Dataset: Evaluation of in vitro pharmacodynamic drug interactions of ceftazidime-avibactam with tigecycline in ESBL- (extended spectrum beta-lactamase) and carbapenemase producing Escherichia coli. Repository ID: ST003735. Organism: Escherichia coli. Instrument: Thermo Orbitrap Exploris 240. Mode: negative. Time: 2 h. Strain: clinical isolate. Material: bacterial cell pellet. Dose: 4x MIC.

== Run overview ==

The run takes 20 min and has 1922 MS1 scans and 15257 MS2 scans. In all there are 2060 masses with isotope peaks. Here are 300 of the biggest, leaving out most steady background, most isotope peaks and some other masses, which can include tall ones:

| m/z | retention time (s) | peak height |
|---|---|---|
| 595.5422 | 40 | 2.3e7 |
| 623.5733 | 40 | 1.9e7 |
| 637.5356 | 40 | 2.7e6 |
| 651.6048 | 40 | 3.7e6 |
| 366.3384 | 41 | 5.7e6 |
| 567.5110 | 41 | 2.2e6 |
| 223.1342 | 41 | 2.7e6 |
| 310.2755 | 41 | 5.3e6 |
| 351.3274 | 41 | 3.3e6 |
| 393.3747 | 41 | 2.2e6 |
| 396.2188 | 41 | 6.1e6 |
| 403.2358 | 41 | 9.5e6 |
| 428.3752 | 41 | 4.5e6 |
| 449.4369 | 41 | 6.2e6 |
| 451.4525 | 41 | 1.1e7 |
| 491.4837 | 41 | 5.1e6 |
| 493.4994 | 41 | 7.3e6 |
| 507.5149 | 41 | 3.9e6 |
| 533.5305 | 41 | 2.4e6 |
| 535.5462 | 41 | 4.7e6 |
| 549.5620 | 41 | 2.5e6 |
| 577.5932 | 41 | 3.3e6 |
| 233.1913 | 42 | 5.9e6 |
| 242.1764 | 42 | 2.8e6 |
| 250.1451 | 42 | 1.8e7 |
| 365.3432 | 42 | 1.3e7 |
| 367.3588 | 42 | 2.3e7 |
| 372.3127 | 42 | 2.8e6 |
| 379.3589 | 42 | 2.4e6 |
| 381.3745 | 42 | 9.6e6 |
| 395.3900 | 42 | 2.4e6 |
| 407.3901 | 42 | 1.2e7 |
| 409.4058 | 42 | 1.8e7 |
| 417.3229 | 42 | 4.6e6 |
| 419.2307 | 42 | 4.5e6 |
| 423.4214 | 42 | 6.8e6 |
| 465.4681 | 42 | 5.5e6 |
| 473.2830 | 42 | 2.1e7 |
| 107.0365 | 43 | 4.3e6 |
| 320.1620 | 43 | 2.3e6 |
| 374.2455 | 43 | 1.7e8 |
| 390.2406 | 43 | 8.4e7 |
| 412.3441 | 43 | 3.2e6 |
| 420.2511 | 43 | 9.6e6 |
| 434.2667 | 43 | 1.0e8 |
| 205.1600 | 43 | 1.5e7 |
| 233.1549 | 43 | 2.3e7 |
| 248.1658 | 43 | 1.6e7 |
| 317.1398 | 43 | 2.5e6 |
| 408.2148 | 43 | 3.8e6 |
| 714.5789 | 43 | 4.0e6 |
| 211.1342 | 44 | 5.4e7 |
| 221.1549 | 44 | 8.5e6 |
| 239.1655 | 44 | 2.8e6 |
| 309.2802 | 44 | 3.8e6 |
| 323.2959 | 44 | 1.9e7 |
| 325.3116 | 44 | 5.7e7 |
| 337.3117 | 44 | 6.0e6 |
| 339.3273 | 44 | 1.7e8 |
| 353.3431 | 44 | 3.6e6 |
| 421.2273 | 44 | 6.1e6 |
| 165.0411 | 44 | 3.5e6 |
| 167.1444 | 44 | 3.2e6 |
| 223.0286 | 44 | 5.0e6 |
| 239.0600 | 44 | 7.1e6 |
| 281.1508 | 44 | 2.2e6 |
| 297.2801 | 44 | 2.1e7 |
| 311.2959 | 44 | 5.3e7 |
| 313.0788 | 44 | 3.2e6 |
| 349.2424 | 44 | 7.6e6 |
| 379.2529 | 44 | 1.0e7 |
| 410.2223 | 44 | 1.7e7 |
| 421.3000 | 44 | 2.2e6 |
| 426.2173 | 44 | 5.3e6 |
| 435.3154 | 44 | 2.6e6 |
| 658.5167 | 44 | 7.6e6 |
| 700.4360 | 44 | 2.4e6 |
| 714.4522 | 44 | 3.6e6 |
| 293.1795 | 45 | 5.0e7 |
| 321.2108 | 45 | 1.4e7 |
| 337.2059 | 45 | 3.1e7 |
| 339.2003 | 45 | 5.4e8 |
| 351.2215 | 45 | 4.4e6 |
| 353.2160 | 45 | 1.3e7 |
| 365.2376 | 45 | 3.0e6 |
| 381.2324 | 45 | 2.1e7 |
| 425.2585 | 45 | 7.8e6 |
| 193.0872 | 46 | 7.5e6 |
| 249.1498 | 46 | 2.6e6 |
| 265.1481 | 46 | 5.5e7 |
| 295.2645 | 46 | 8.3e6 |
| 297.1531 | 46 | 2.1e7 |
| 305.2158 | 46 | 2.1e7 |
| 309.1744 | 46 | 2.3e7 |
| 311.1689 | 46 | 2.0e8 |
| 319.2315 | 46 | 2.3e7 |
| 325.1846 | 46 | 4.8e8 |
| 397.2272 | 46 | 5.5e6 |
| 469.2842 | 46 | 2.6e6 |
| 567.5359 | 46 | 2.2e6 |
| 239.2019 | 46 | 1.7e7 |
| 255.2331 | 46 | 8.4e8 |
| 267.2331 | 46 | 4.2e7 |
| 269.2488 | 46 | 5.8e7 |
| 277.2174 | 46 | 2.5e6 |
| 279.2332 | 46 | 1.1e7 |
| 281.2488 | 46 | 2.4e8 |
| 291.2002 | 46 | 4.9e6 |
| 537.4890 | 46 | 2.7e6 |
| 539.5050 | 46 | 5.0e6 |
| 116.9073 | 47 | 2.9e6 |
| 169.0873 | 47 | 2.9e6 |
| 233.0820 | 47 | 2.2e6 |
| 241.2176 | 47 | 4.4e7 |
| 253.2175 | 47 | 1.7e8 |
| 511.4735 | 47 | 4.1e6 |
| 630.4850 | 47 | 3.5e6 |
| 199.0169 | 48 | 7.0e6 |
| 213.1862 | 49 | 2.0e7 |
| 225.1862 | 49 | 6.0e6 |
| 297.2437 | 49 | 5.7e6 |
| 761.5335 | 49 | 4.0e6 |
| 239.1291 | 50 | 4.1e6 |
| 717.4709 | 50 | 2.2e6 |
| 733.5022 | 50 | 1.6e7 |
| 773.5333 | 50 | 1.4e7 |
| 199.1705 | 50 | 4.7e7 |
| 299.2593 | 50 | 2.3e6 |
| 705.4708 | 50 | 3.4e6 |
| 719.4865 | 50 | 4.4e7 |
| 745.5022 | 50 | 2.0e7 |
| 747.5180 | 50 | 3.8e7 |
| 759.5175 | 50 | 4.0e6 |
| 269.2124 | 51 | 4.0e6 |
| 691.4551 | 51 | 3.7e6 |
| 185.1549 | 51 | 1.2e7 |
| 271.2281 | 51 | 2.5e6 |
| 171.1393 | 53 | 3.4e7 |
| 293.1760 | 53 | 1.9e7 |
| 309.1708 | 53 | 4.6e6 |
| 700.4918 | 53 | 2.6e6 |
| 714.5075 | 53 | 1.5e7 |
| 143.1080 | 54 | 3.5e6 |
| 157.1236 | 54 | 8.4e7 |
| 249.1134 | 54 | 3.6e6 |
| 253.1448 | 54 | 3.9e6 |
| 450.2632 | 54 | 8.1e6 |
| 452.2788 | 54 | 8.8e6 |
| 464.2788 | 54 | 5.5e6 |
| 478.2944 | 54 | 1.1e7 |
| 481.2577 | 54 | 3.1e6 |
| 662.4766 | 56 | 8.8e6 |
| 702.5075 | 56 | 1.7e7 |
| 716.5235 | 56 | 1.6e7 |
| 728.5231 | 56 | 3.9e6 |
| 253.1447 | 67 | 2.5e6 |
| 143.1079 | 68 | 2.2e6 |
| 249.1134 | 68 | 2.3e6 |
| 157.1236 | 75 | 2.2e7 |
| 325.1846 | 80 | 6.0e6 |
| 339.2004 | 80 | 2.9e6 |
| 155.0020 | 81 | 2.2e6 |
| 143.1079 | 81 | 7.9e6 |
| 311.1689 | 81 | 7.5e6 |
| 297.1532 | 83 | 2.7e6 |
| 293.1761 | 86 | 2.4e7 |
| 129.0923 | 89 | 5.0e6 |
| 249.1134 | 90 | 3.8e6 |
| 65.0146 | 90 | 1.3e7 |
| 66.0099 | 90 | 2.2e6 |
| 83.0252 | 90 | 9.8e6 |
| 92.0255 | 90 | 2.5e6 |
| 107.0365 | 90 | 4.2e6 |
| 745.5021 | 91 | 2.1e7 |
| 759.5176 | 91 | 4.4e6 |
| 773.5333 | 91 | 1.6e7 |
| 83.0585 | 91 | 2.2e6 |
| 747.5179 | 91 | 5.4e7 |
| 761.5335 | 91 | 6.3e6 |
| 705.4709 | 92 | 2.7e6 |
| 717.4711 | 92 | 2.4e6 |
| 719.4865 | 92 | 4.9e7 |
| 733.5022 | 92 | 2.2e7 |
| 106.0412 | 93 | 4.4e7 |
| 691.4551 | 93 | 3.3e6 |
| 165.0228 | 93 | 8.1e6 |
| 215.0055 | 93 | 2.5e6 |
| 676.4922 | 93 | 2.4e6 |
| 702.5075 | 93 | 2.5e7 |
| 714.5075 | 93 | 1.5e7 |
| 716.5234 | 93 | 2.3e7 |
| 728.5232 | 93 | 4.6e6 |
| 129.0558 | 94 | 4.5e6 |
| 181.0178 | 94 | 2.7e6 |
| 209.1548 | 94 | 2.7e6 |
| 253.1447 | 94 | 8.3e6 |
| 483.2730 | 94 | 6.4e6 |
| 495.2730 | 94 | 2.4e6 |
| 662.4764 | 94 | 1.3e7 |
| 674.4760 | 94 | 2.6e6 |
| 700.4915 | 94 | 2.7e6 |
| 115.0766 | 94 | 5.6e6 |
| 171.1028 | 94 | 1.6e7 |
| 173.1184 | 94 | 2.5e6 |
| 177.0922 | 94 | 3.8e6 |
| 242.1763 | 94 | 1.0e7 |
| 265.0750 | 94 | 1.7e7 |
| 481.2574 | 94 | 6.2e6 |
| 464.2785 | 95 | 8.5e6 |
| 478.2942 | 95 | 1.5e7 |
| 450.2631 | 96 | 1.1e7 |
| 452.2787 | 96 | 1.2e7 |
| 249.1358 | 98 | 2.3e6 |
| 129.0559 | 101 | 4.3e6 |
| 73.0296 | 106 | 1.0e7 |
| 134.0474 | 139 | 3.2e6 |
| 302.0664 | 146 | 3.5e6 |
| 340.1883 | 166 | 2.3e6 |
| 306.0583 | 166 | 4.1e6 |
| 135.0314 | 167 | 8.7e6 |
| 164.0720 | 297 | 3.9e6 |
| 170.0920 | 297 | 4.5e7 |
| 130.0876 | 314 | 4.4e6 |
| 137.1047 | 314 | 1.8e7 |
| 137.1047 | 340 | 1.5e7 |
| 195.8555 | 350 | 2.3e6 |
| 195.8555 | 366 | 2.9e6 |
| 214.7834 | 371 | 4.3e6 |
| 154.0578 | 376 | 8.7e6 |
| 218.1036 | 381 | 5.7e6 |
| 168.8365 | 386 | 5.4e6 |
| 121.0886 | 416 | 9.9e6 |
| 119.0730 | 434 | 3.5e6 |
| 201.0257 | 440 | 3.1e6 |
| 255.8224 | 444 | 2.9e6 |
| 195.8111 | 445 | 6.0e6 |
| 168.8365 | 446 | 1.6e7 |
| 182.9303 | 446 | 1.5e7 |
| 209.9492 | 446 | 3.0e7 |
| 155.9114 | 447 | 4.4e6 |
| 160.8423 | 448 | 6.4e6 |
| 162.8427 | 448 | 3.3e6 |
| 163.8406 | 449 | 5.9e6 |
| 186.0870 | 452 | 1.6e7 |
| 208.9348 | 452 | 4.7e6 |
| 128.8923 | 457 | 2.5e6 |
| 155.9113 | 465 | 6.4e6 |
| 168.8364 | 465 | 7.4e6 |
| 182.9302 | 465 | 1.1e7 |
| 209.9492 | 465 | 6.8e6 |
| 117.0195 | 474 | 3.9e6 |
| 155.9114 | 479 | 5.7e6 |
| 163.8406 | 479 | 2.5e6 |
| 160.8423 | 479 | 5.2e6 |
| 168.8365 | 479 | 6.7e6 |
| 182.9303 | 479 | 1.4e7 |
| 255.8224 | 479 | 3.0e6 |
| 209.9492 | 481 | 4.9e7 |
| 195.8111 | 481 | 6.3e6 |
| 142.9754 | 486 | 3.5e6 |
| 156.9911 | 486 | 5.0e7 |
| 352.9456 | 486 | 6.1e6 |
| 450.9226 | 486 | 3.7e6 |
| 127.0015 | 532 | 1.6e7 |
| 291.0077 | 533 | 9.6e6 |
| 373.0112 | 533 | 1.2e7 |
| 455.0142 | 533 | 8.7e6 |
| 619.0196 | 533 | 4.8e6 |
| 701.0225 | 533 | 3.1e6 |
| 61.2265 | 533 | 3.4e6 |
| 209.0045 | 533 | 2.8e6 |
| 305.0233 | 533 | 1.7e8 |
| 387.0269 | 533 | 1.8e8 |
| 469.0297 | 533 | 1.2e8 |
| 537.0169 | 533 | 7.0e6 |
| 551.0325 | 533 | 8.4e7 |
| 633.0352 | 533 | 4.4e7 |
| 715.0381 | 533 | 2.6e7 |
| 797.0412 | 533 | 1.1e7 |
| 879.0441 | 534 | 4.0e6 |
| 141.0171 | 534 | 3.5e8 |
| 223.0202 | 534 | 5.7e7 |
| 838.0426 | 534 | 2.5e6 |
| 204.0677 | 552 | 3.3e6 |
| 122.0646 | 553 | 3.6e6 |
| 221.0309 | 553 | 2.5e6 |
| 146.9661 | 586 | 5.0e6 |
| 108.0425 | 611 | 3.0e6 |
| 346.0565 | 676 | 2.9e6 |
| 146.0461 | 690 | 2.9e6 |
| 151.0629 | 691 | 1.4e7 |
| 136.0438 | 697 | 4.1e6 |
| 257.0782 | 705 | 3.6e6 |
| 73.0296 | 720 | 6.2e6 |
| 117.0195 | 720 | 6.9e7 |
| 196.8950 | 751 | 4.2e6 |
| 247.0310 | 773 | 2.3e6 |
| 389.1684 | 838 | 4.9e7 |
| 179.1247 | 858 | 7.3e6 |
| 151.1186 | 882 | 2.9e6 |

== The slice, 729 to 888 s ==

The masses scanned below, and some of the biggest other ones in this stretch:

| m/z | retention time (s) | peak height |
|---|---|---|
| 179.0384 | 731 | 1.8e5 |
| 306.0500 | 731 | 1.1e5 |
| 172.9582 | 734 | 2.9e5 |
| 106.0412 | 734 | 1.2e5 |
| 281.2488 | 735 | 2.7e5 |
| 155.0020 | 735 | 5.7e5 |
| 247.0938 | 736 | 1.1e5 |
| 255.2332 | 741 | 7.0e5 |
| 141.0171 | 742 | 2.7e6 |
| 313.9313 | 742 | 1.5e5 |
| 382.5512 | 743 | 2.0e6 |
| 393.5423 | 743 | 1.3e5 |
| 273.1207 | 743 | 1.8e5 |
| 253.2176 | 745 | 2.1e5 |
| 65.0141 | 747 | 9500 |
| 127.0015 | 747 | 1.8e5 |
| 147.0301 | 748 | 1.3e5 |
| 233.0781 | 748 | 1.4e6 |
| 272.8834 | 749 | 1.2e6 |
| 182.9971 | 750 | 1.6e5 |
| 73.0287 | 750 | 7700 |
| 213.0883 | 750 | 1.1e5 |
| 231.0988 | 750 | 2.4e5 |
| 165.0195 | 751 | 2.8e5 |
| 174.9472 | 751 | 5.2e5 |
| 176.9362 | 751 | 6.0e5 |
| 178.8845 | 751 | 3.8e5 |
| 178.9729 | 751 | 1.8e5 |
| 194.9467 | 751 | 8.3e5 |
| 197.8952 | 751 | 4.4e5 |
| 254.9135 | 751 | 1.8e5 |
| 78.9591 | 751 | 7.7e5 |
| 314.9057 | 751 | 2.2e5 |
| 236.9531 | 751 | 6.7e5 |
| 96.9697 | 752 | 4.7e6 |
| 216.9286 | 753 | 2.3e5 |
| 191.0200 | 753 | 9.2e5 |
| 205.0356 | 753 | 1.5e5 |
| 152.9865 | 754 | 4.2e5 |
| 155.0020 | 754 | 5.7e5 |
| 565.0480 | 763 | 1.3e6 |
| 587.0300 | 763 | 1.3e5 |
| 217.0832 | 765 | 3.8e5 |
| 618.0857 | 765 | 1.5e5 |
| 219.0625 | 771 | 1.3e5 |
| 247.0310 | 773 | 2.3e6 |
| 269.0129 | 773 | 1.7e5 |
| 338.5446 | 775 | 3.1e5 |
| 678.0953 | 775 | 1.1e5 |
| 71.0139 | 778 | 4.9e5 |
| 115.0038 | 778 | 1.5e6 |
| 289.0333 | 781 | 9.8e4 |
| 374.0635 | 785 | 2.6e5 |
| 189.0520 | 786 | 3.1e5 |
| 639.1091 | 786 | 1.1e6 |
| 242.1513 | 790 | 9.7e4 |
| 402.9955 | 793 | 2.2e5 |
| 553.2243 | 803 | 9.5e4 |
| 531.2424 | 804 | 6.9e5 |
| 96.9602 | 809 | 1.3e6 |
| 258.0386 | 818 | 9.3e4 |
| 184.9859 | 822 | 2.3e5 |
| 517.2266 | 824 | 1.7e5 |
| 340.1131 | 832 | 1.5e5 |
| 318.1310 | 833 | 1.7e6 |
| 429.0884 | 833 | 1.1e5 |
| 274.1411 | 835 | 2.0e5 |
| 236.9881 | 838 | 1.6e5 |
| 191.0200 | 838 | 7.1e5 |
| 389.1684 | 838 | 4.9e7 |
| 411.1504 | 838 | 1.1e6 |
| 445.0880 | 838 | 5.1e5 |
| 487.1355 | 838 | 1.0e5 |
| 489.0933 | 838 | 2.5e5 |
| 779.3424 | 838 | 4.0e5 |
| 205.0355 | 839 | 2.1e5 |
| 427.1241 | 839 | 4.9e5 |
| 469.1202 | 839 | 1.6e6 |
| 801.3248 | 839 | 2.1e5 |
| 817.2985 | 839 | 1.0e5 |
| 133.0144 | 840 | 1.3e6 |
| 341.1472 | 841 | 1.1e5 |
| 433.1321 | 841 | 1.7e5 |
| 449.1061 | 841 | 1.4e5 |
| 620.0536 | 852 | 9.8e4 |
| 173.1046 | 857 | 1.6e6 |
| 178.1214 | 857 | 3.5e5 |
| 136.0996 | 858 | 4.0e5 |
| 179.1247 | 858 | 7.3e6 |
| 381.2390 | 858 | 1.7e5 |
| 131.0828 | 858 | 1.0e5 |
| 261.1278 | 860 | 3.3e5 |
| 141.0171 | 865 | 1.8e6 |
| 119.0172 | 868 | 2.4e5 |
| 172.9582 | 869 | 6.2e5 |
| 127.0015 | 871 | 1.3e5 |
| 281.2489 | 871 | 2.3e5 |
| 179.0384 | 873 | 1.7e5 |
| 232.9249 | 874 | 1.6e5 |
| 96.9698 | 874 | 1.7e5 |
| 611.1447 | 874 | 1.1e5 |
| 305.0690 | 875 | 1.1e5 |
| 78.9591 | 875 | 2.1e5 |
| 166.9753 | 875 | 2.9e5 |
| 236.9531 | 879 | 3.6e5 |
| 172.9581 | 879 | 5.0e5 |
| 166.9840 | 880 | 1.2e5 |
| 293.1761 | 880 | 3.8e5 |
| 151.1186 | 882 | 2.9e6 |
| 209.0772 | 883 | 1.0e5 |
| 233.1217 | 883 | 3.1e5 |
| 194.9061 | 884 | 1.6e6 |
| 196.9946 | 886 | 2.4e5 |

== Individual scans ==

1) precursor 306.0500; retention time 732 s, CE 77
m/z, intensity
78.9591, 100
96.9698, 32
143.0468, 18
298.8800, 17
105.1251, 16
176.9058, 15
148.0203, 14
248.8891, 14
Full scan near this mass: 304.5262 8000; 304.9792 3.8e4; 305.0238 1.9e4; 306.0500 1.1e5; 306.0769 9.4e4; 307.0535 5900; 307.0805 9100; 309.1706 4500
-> [M-H]- of C9H14N3O7P; a weak lead is 2'-deoxycytidine 5'-monophosphate, Nc1ccn(C2CC(O)C(COP(=O)(O)O)O2)c(=O)n1 or something close to it.
Candidates for C9H14N3O7P [M-H]-, with the chance of each: 2'-deoxycytidine 5'-monophosphate, Nc1ccn(C2CC(O)C(COP(=O)(O)O)O2)c(=O)n1: 34% | not listed: 66%
Assigned peaks: m/z 143.0468 C5H7N2O3- loss of C4H6NO4P | m/z 96.9698 H2O4P- | m/z 78.9591 O3P-

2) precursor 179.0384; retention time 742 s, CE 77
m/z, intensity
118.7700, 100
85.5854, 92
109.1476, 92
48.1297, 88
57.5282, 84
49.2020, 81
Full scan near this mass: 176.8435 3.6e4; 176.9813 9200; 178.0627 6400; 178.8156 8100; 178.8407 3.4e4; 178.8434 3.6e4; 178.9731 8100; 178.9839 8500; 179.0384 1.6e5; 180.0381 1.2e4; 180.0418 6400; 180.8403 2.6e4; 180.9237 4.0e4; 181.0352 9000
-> Reads as inorganic or metal-containing ion. A better scan would help confirm this.

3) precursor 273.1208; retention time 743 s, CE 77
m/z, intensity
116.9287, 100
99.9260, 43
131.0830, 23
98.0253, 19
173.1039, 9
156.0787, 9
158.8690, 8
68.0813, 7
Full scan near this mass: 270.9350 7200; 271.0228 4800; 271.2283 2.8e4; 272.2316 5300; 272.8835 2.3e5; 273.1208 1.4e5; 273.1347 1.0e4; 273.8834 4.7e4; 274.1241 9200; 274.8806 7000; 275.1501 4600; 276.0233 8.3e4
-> Ion formula probably C10H17N4O5-. Much of the strong signal is not assigned to this ion. The spectrum may be mixed.

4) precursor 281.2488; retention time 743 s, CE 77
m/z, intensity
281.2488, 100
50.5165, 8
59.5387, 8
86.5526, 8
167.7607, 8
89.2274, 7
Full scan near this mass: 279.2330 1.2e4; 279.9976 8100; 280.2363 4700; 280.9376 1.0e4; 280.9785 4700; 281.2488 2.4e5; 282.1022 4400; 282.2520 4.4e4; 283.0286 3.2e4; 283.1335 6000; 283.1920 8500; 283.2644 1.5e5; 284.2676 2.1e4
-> The ion is C18H33O2-. A better scan would help confirm this.

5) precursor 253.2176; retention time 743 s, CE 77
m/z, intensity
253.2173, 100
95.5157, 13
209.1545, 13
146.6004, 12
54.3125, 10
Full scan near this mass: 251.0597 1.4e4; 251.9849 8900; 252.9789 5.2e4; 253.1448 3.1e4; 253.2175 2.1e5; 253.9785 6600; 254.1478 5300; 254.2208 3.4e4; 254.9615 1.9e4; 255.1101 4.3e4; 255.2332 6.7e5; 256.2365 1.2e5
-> The ion is C16H29O2-. A better scan would help confirm this.

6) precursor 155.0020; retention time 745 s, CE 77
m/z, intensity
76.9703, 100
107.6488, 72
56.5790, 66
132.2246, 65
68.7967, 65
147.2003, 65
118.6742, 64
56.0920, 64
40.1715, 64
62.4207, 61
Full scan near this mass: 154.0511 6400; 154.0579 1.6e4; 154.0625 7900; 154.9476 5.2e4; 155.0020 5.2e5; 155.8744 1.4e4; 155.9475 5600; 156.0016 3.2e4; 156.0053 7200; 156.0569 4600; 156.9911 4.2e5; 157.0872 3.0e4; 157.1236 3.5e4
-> Ion formula probably C3H7O5S-. A better scan would help confirm this. Much of the strong signal is not assigned to this ion.

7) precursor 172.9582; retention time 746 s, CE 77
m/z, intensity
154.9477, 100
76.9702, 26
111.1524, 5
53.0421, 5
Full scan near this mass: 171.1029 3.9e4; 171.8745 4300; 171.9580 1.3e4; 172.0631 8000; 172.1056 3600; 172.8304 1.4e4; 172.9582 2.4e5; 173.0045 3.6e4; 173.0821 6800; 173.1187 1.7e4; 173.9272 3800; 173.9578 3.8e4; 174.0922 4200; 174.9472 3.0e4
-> Ion formula probably C2H5O5S2-. A better scan would help confirm this.
Assigned peaks: m/z 154.9477 C2H3O4S2- loss of H2O | m/z 76.9702 CHO2S- loss of CH4O3S

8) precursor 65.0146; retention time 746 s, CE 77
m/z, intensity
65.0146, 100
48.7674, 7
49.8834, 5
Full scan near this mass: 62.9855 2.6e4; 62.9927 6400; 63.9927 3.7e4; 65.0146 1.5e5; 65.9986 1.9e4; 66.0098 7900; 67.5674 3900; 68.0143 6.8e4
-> Ion formula probably C3HN2-. A better scan would help confirm this.

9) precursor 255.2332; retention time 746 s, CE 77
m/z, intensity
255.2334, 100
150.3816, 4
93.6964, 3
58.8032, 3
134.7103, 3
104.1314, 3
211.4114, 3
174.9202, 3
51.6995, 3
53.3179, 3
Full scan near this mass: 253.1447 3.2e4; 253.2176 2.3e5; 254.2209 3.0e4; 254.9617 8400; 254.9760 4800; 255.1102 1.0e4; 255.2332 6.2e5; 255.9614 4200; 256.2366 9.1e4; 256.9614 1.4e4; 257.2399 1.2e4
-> The ion is C16H31O2-. A better scan would help confirm this.

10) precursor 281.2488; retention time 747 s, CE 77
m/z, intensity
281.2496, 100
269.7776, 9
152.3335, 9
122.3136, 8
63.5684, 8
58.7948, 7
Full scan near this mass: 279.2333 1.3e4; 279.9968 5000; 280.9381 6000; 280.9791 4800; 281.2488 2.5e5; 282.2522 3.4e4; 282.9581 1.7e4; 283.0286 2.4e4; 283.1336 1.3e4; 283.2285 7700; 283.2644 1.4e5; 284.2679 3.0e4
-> The ion is C18H33O2-. A better scan would help confirm this.

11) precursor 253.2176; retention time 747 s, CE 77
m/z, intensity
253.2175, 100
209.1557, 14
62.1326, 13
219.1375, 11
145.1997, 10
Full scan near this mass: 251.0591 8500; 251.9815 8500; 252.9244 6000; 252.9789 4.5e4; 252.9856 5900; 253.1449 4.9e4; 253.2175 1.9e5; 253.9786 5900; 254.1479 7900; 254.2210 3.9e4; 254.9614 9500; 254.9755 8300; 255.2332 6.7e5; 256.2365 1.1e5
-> The ion is C16H29O2-. A better scan would help confirm this.

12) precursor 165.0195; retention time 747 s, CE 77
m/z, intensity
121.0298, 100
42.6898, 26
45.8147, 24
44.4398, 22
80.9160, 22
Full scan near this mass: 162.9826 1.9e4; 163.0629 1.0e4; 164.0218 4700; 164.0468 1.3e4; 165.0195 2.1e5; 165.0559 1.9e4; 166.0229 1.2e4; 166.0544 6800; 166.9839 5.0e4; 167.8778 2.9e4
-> Ion C8H5O4-, likely [M-H]- of C8H6O4; structure open. A better scan would help confirm this.
Assigned peaks: m/z 121.0298 C7H5O2- loss of CO2

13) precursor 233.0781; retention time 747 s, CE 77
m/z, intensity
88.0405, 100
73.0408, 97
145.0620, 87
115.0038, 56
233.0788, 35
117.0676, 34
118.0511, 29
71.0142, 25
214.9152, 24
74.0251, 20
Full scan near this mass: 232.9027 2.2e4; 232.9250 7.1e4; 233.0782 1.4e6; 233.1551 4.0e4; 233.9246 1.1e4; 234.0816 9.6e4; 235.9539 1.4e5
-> [M-H]- of C8H14N2O6; a weak lead is Thr-Asp, CC(O)C(N)C(=O)NC(CC(=O)O)C(=O)O or something close to it. Class: Carboxylic acids and derivatives.
Assigned peaks: m/z 233.0788 precursor | m/z 145.0620 C5H9N2O3- loss of C3H4O3 | m/z 118.0511 C4H8NO3- loss of C4H5NO3 | m/z 117.0676 C4H9N2O2- loss of C4H4O4 | m/z 115.0038 C4H3O4- loss of C4H10N2O2 | m/z 88.0405 C3H6NO2- loss of C5H7NO4 | m/z 74.0251 C2H4NO2- loss of C6H9NO4 | m/z 73.0408 C2H5N2O- loss of C6H8O5 | m/z 71.0142 C3H3O2- loss of C5H10N2O4

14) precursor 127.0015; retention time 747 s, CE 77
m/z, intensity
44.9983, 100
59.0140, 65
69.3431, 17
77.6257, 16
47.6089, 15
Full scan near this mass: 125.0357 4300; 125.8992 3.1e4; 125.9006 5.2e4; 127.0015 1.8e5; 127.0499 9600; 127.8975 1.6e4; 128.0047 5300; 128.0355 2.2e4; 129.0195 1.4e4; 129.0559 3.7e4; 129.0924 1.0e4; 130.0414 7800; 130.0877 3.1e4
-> Probably not a sample metabolite as such: salt cluster ion, C3H4O4Na-.

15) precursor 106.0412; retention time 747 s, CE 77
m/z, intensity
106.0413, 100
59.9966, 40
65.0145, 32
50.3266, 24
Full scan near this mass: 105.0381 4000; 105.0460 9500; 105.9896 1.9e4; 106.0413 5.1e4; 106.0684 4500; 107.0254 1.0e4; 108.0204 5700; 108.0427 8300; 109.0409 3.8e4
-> The ion is C5H4N3-. A better scan would help confirm this.

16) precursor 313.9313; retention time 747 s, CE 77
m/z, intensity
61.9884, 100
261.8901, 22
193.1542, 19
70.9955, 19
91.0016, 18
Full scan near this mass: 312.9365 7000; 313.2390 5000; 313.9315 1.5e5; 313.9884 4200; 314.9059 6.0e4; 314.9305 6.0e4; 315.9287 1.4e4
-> Candidate ion formulas, none certain: C8H6Cl2NO6S-, score 0.09. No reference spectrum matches.

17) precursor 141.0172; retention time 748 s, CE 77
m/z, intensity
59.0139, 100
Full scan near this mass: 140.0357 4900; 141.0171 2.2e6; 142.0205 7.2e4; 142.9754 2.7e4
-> Ion formula probably C4H6NaO4-. Another ion of the same compound would help confirm this.
Assigned peaks: m/z 59.0139 C2H3O2- loss of C2H3NaO2

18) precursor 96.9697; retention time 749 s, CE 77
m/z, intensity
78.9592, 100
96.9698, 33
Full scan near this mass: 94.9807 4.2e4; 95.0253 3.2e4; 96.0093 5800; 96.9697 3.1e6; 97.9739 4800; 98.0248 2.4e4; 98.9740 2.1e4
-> Ion formula probably CH2ClO3-. A better scan would help confirm this.
Candidates for CH3ClO3 [M-H]-, with the chance of each: chloromethanetriol, OC(O)(O)Cl: 27% | not listed: 73%
Assigned peaks: m/z 96.9698 precursor | m/z 78.9592 CClO2- loss of H2O

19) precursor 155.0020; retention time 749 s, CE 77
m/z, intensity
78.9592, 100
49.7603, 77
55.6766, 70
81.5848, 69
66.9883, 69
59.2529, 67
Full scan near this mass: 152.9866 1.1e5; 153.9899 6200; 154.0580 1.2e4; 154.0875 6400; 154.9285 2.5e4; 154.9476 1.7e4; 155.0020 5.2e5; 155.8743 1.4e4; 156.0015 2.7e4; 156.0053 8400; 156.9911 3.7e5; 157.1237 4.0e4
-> Ion formula probably C3H7O5S-. A better scan would help confirm this. Much of the strong signal is not assigned to this ion.

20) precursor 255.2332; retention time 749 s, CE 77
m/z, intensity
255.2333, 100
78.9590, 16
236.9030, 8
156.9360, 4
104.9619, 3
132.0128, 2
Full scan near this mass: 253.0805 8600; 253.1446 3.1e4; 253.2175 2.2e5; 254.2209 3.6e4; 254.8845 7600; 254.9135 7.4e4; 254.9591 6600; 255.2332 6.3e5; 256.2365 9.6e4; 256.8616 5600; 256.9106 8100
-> The ion is C16H31O2-.

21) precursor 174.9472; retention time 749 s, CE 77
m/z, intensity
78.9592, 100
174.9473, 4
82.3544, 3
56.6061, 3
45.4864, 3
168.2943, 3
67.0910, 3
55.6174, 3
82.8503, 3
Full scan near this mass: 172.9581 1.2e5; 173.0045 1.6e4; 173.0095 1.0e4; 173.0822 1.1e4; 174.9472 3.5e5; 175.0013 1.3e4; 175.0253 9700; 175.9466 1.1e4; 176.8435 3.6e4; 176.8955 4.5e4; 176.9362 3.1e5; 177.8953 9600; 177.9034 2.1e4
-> Ion formula probably CH4O6PS-. A better scan would help confirm this.
Assigned peaks: m/z 174.9473 precursor | m/z 78.9592 O3P- loss of CH4O3S

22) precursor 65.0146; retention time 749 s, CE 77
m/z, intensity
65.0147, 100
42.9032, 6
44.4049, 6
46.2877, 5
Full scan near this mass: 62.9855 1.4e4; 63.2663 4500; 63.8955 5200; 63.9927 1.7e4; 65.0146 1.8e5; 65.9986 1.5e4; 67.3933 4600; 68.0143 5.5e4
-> Ion formula probably C3HN2-. A better scan would help confirm this.

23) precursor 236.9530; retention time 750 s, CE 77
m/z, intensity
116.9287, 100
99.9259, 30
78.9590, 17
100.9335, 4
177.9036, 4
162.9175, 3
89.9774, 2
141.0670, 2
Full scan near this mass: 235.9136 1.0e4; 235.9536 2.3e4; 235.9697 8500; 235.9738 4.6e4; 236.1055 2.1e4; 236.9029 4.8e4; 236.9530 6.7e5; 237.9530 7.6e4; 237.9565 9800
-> Reads as inorganic or metal-containing ion. A better scan would help confirm this.

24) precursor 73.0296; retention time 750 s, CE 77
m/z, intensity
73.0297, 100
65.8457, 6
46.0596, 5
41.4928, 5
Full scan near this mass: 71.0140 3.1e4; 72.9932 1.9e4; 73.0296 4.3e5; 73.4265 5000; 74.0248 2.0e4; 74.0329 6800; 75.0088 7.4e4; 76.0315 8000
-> The ion is C3H5O2-. A better scan would help confirm this.

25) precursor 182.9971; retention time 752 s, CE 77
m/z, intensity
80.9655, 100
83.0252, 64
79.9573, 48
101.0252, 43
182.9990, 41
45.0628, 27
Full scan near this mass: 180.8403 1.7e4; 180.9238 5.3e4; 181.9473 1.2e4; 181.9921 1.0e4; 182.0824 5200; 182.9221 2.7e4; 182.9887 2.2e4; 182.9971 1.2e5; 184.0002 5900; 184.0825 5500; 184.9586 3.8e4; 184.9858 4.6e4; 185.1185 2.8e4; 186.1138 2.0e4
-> The ion is C4H7O6S-.
Assigned peaks: m/z 182.9990 precursor | m/z 101.0252 C4H5O3- loss of H2O3S | m/z 80.9655 HO3S- loss of C4H6O3

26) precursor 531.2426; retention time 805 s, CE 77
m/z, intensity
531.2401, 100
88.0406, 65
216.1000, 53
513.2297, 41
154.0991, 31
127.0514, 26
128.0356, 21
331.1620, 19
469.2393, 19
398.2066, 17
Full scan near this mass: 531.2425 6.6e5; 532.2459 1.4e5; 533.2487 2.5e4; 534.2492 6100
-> Ion C21H35N6O10-, likely [M-H]- of C21H36N6O10; structure open. Class: Carboxylic acids and derivatives.
Candidates for C21H36N6O10 [M-H]-, with the chance of each: CC(N)C(=O)NC(CCC(=O)NC(CCCC(N)C(=O)O)C(=O)NC(C)C(=O)NC(C)C(=O)O)C(=O)O: 18% | not listed: 82%
Assigned peaks: m/z 531.2401 precursor | m/z 216.1000 C8H14N3O4- | m/z 154.0991 C7H12N3O- | m/z 128.0356 C5H6NO3- | m/z 127.0514 C5H7N2O2- | m/z 88.0406 C3H6NO2-

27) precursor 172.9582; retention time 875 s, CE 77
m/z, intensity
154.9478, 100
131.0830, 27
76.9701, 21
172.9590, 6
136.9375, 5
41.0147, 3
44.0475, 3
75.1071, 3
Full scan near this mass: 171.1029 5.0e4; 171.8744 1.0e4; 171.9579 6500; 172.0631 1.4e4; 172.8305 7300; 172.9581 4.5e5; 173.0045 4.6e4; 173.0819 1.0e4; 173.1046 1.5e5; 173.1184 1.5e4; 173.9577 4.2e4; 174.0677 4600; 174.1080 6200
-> The ion is C2H5O5S2-. A better scan would help confirm this.
Assigned peaks: m/z 172.9590 precursor | m/z 154.9478 C2H3O4S2- loss of H2O | m/z 136.9375 C2HO3S2- loss of 2 H2O | m/z 76.9701 CHO2S- loss of CH4O3S

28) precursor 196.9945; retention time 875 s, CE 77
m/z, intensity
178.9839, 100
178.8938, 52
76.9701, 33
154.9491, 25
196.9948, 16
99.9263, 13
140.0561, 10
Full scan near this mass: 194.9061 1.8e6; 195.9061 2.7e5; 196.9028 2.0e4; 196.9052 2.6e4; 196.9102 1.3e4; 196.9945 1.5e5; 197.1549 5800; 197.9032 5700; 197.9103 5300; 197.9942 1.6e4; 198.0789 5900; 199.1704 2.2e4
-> Reads as inorganic or metal-containing ion.

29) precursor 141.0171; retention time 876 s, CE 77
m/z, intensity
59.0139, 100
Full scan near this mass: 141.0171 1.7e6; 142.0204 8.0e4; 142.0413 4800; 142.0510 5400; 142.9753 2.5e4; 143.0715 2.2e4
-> Ion formula probably C4H6NaO4-. Another ion of the same compound would help confirm this.
Assigned peaks: m/z 59.0139 C2H3O2- loss of C2H3NaO2

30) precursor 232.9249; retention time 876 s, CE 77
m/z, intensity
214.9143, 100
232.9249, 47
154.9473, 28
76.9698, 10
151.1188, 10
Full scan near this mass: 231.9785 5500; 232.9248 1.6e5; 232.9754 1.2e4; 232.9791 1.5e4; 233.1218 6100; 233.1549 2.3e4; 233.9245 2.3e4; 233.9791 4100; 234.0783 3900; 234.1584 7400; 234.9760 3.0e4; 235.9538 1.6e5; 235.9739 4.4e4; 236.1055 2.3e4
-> Reads as inorganic or metal-containing ion.

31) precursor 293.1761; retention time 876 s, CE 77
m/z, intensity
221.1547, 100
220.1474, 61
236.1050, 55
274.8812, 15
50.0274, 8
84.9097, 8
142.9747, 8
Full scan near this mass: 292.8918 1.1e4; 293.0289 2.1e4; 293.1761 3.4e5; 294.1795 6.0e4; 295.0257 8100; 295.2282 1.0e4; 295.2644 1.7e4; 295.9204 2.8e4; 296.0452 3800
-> Candidate ion formulas, none certain: C17H25O4-, score 0.87. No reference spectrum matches.

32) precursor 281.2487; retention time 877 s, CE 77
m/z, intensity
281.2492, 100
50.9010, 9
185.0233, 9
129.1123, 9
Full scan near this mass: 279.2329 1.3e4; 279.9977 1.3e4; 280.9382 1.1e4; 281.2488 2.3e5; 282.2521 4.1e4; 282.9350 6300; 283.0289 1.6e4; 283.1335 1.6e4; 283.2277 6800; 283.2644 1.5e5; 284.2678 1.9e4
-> The ion is C18H33O2-.

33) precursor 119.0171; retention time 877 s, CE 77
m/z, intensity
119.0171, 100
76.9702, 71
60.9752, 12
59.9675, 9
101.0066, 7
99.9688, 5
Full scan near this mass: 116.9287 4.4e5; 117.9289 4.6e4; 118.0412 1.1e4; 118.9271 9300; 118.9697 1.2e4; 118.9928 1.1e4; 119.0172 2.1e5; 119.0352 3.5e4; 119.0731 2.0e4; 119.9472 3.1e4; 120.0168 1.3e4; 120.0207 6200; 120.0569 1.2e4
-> Ion formula probably C4H7O2S-. Class: Sulfonyls.
Assigned peaks: m/z 119.0171 precursor | m/z 101.0066 C4H5OS- loss of H2O | m/z 76.9702 CHO2S- loss of C3H6 | m/z 60.9752 CHOS- loss of C3H6O

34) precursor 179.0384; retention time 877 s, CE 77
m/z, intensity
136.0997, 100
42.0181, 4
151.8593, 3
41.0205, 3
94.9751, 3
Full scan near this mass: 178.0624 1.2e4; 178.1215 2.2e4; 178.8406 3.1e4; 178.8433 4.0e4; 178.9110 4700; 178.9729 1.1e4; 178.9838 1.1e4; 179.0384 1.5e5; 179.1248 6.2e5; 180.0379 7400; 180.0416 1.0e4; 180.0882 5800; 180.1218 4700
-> Ion formula probably C6H11O4S-. Another ion of the same compound would help confirm this. Much of the strong signal is not assigned to this ion. The spectrum may be mixed.

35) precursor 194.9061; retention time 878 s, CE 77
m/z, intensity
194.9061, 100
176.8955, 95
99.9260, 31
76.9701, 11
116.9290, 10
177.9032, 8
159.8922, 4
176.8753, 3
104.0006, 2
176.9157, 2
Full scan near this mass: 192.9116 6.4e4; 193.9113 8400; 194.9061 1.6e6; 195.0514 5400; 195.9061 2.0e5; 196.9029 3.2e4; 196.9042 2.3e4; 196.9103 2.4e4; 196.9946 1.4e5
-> Reads as inorganic or metal-containing ion.

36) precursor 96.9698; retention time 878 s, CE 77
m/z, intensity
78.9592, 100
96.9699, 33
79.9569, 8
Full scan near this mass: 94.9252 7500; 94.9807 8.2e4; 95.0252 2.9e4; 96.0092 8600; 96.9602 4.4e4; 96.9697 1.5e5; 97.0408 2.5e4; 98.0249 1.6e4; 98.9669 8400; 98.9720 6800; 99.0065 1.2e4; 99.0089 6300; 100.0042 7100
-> The ion is CH2ClO3-. A better scan would help confirm this.
Candidates for CH3ClO3 [M-H]-, with the chance of each: chloromethanetriol, OC(O)(O)Cl: 22% | not listed: 78%
Assigned peaks: m/z 96.9699 precursor | m/z 78.9592 CClO2- loss of H2O

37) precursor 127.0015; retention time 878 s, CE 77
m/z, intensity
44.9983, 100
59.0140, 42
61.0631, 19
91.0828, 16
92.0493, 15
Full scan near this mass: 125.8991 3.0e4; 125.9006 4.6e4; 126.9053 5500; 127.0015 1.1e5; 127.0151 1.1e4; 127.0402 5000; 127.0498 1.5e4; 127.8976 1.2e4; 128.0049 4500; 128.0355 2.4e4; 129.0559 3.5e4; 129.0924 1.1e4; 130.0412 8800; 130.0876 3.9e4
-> Probably not a sample metabolite as such: salt cluster ion, C3H4O4Na-.

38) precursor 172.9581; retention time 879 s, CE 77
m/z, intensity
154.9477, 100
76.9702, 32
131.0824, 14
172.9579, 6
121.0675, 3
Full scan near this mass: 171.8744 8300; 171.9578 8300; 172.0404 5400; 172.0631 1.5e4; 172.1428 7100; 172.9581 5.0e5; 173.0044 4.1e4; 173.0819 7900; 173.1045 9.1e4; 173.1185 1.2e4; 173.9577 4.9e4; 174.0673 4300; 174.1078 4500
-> The ion is C2H5O5S2-. A better scan would help confirm this.
Assigned peaks: m/z 172.9579 precursor | m/z 154.9477 C2H3O4S2- loss of H2O | m/z 76.9702 CHO2S- loss of CH4O3S

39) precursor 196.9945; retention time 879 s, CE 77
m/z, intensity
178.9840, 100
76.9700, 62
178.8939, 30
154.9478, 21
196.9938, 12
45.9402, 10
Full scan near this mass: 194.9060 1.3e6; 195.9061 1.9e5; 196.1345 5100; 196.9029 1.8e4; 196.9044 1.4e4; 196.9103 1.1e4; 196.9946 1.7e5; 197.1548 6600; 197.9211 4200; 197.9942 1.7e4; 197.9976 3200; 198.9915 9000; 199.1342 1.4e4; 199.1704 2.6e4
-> Reads as inorganic or metal-containing ion.

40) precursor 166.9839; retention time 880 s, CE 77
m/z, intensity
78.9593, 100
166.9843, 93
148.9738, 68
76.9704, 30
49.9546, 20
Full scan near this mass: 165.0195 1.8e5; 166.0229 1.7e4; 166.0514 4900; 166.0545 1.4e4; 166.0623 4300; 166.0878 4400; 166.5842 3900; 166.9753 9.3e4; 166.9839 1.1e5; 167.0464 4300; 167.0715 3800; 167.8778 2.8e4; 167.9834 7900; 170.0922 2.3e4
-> Ion formula probably C4H7O3S2-. A better scan would help confirm this.

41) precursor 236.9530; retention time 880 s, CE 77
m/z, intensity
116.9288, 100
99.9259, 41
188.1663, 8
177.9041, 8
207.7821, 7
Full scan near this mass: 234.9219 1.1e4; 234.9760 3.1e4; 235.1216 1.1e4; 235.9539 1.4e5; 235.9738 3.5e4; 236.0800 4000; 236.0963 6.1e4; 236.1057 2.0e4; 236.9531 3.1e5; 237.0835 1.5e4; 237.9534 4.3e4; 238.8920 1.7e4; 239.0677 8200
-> Probably not a sample metabolite as such: iron adduct ion, FeC5H9O5S-.

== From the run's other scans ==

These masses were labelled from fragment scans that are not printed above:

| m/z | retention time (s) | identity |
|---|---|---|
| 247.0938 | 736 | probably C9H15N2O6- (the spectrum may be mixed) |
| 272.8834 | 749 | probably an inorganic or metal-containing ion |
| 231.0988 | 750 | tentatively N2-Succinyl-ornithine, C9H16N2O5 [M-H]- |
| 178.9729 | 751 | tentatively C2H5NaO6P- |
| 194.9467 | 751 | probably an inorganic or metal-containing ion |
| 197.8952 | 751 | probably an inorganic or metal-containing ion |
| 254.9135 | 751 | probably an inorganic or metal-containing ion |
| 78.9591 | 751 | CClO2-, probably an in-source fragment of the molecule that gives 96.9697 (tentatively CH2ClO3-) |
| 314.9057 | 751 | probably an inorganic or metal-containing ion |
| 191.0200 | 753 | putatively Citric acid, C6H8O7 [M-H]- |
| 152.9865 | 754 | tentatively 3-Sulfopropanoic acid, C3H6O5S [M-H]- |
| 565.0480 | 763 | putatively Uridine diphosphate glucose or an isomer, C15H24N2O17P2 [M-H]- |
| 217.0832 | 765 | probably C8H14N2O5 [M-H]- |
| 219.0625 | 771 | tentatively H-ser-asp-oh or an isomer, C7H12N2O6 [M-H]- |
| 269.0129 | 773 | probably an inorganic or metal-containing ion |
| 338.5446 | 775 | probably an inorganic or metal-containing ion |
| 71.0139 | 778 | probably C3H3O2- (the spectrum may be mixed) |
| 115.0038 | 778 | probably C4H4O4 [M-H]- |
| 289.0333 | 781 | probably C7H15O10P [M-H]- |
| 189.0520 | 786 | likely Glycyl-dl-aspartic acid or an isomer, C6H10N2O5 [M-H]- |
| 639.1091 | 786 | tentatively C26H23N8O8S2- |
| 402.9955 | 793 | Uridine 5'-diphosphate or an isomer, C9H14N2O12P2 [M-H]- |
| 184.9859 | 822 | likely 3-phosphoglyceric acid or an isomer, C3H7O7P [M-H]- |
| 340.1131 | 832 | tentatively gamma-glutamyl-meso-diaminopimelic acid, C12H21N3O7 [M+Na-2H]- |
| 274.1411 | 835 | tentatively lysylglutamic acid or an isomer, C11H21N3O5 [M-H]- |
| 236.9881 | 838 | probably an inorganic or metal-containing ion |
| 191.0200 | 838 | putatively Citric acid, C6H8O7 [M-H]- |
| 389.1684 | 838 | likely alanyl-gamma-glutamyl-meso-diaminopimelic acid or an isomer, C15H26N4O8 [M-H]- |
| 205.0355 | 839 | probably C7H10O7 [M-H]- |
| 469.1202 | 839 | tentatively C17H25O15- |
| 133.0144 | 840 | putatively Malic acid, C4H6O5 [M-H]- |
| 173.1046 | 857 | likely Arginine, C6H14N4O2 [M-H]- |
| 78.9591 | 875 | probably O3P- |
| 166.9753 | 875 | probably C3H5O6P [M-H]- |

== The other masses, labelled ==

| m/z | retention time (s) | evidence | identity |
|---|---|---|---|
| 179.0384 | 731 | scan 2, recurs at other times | probably an inorganic or metal-containing ion (perhaps background, or a peak's tail) |
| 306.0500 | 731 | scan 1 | tentatively 2'-deoxycytidine 5'-monophosphate or an isomer, C9H14N3O7P [M-H]- |
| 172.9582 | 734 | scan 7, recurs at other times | tentatively C2H5O5S2- (perhaps background, or a peak's tail) |
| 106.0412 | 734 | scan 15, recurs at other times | probably C5H4N3- (perhaps background, or a peak's tail) |
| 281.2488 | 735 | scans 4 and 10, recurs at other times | probably C18H33O2- (perhaps background, or a peak's tail) |
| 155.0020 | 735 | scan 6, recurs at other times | tentatively C3H7O5S- (the spectrum may be mixed) (perhaps background, or a peak's tail) |
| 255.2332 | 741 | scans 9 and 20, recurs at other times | probably C16H31O2- (perhaps background, or a peak's tail) |
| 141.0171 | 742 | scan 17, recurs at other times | tentatively C4H6NaO4- (perhaps background, or a peak's tail) |
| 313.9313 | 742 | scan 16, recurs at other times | unknown (perhaps background, or a peak's tail) |
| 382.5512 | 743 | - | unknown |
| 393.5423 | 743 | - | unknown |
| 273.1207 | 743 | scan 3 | tentatively C10H17N4O5- (the spectrum may be mixed) |
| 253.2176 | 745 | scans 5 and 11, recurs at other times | probably C16H29O2- (perhaps background, or a peak's tail) |
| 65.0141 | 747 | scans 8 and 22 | tentatively C3HN2- |
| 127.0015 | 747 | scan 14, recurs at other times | probably a salt cluster ion (perhaps background, or a peak's tail) |
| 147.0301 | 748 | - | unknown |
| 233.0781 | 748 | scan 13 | tentatively Thr-Asp or an isomer, C8H14N2O6 [M-H]- |
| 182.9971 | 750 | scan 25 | C4H7O6S- |
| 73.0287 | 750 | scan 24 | probably C3H5O2- |
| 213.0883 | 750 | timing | probably [M-H-H2O]- of the molecule that gives 231.0988 (tentatively N2-Succinyl-ornithine) |
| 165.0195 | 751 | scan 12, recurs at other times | probably C8H6O4 [M-H]- (perhaps background, or a peak's tail) |
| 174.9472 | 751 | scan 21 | tentatively CH4O6PS- |
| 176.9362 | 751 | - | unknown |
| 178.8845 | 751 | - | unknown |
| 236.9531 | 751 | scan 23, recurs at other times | probably an inorganic or metal-containing ion (perhaps background, or a peak's tail) |
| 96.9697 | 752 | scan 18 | tentatively CH2ClO3- |
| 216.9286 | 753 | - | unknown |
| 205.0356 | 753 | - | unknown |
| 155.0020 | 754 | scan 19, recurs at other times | tentatively C3H7O5S- (the spectrum may be mixed) (perhaps background, or a peak's tail) |
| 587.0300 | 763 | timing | probably [M+Na-2H]- of the molecule that gives 565.0480 (putatively Uridine diphosphate glucose or an isomer) |
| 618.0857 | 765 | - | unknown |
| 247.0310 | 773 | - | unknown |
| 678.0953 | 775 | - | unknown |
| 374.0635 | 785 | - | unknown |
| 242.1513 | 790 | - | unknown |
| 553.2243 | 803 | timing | probably [M+Na-2H]- of the molecule that gives 531.2424 (C21H36N6O10) |
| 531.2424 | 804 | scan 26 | probably C21H36N6O10 [M-H]- |
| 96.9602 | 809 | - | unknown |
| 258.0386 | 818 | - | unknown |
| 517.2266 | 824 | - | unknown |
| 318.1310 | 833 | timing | probably [M-H]- of the molecule that gives 340.1131 (tentatively gamma-glutamyl-meso-diaminopimelic acid) |
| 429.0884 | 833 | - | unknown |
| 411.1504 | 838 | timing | probably [M+Na-2H]- of the molecule that gives 389.1684 (C15H26N4O8) |
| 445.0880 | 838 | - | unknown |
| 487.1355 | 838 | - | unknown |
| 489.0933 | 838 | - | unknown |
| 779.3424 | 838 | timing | probably [2M-H]- of the molecule that gives 389.1684 (C15H26N4O8) |
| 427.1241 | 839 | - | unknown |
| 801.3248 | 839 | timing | probably [2M+Na-2H]- of the molecule that gives 389.1684 (C15H26N4O8) |
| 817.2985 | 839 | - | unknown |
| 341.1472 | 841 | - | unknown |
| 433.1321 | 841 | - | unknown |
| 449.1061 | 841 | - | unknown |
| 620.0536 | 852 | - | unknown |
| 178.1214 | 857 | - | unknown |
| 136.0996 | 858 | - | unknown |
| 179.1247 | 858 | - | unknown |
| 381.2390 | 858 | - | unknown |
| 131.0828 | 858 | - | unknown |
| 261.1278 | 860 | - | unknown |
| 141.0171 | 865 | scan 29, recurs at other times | tentatively C4H6NaO4- (perhaps background, or a peak's tail) |
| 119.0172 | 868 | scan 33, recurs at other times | tentatively C4H7O2S- (perhaps background, or a peak's tail) |
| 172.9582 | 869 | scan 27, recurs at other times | probably C2H5O5S2- (perhaps background, or a peak's tail) |
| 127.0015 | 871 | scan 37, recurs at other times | probably a salt cluster ion (perhaps background, or a peak's tail) |
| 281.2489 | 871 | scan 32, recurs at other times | probably C18H33O2- (perhaps background, or a peak's tail) |
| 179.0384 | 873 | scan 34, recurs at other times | tentatively C6H11O4S- (the spectrum may be mixed) (perhaps background, or a peak's tail) |
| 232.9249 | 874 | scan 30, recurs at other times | probably an inorganic or metal-containing ion (perhaps background, or a peak's tail) |
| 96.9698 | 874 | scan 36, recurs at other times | probably CH2ClO3- (perhaps background, or a peak's tail) |
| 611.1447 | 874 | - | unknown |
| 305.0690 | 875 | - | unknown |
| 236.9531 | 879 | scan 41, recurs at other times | probably an iron adduct ion (perhaps background, or a peak's tail) |
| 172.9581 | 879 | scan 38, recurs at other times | probably C2H5O5S2- (perhaps background, or a peak's tail) |
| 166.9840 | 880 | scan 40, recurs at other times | tentatively C4H7O3S2- (perhaps background, or a peak's tail) |
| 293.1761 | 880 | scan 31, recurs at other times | unknown (perhaps background, or a peak's tail) |
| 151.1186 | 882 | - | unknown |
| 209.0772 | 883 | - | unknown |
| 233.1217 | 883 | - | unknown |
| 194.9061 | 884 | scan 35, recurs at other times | probably an inorganic or metal-containing ion (perhaps background, or a peak's tail) |
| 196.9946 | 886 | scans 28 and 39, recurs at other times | probably an inorganic or metal-containing ion (perhaps background, or a peak's tail) |

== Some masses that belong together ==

- At 750 s, 2 masses probably come from one molecule, tentatively N2-Succinyl-ornithine (C9H16N2O5): 231.0988 [M-H]- and 213.0883 [M-H-H2O]-.
- At 763 s, 2 masses probably come from one molecule, putatively Uridine diphosphate glucose or an isomer (C15H24N2O17P2): 565.0480 [M-H]- and 587.0300 [M+Na-2H]-.
- At 804 s, 2 masses probably come from one molecule, C21H36N6O10: 531.2424 [M-H]- and 553.2243 [M+Na-2H]-.
- At 832 s, 2 masses probably come from one molecule, tentatively gamma-glutamyl-meso-diaminopimelic acid (C12H21N3O7): 340.1131 [M+Na-2H]- and 318.1310 [M-H]-.
- At 838 s, 4 masses probably come from one molecule, likely alanyl-gamma-glutamyl-meso-diaminopimelic acid or an isomer (C15H26N4O8): 389.1684 [M-H]-, 411.1504 [M+Na-2H]-, 779.3424 [2M-H]- and 801.3248 [2M+Na-2H]-.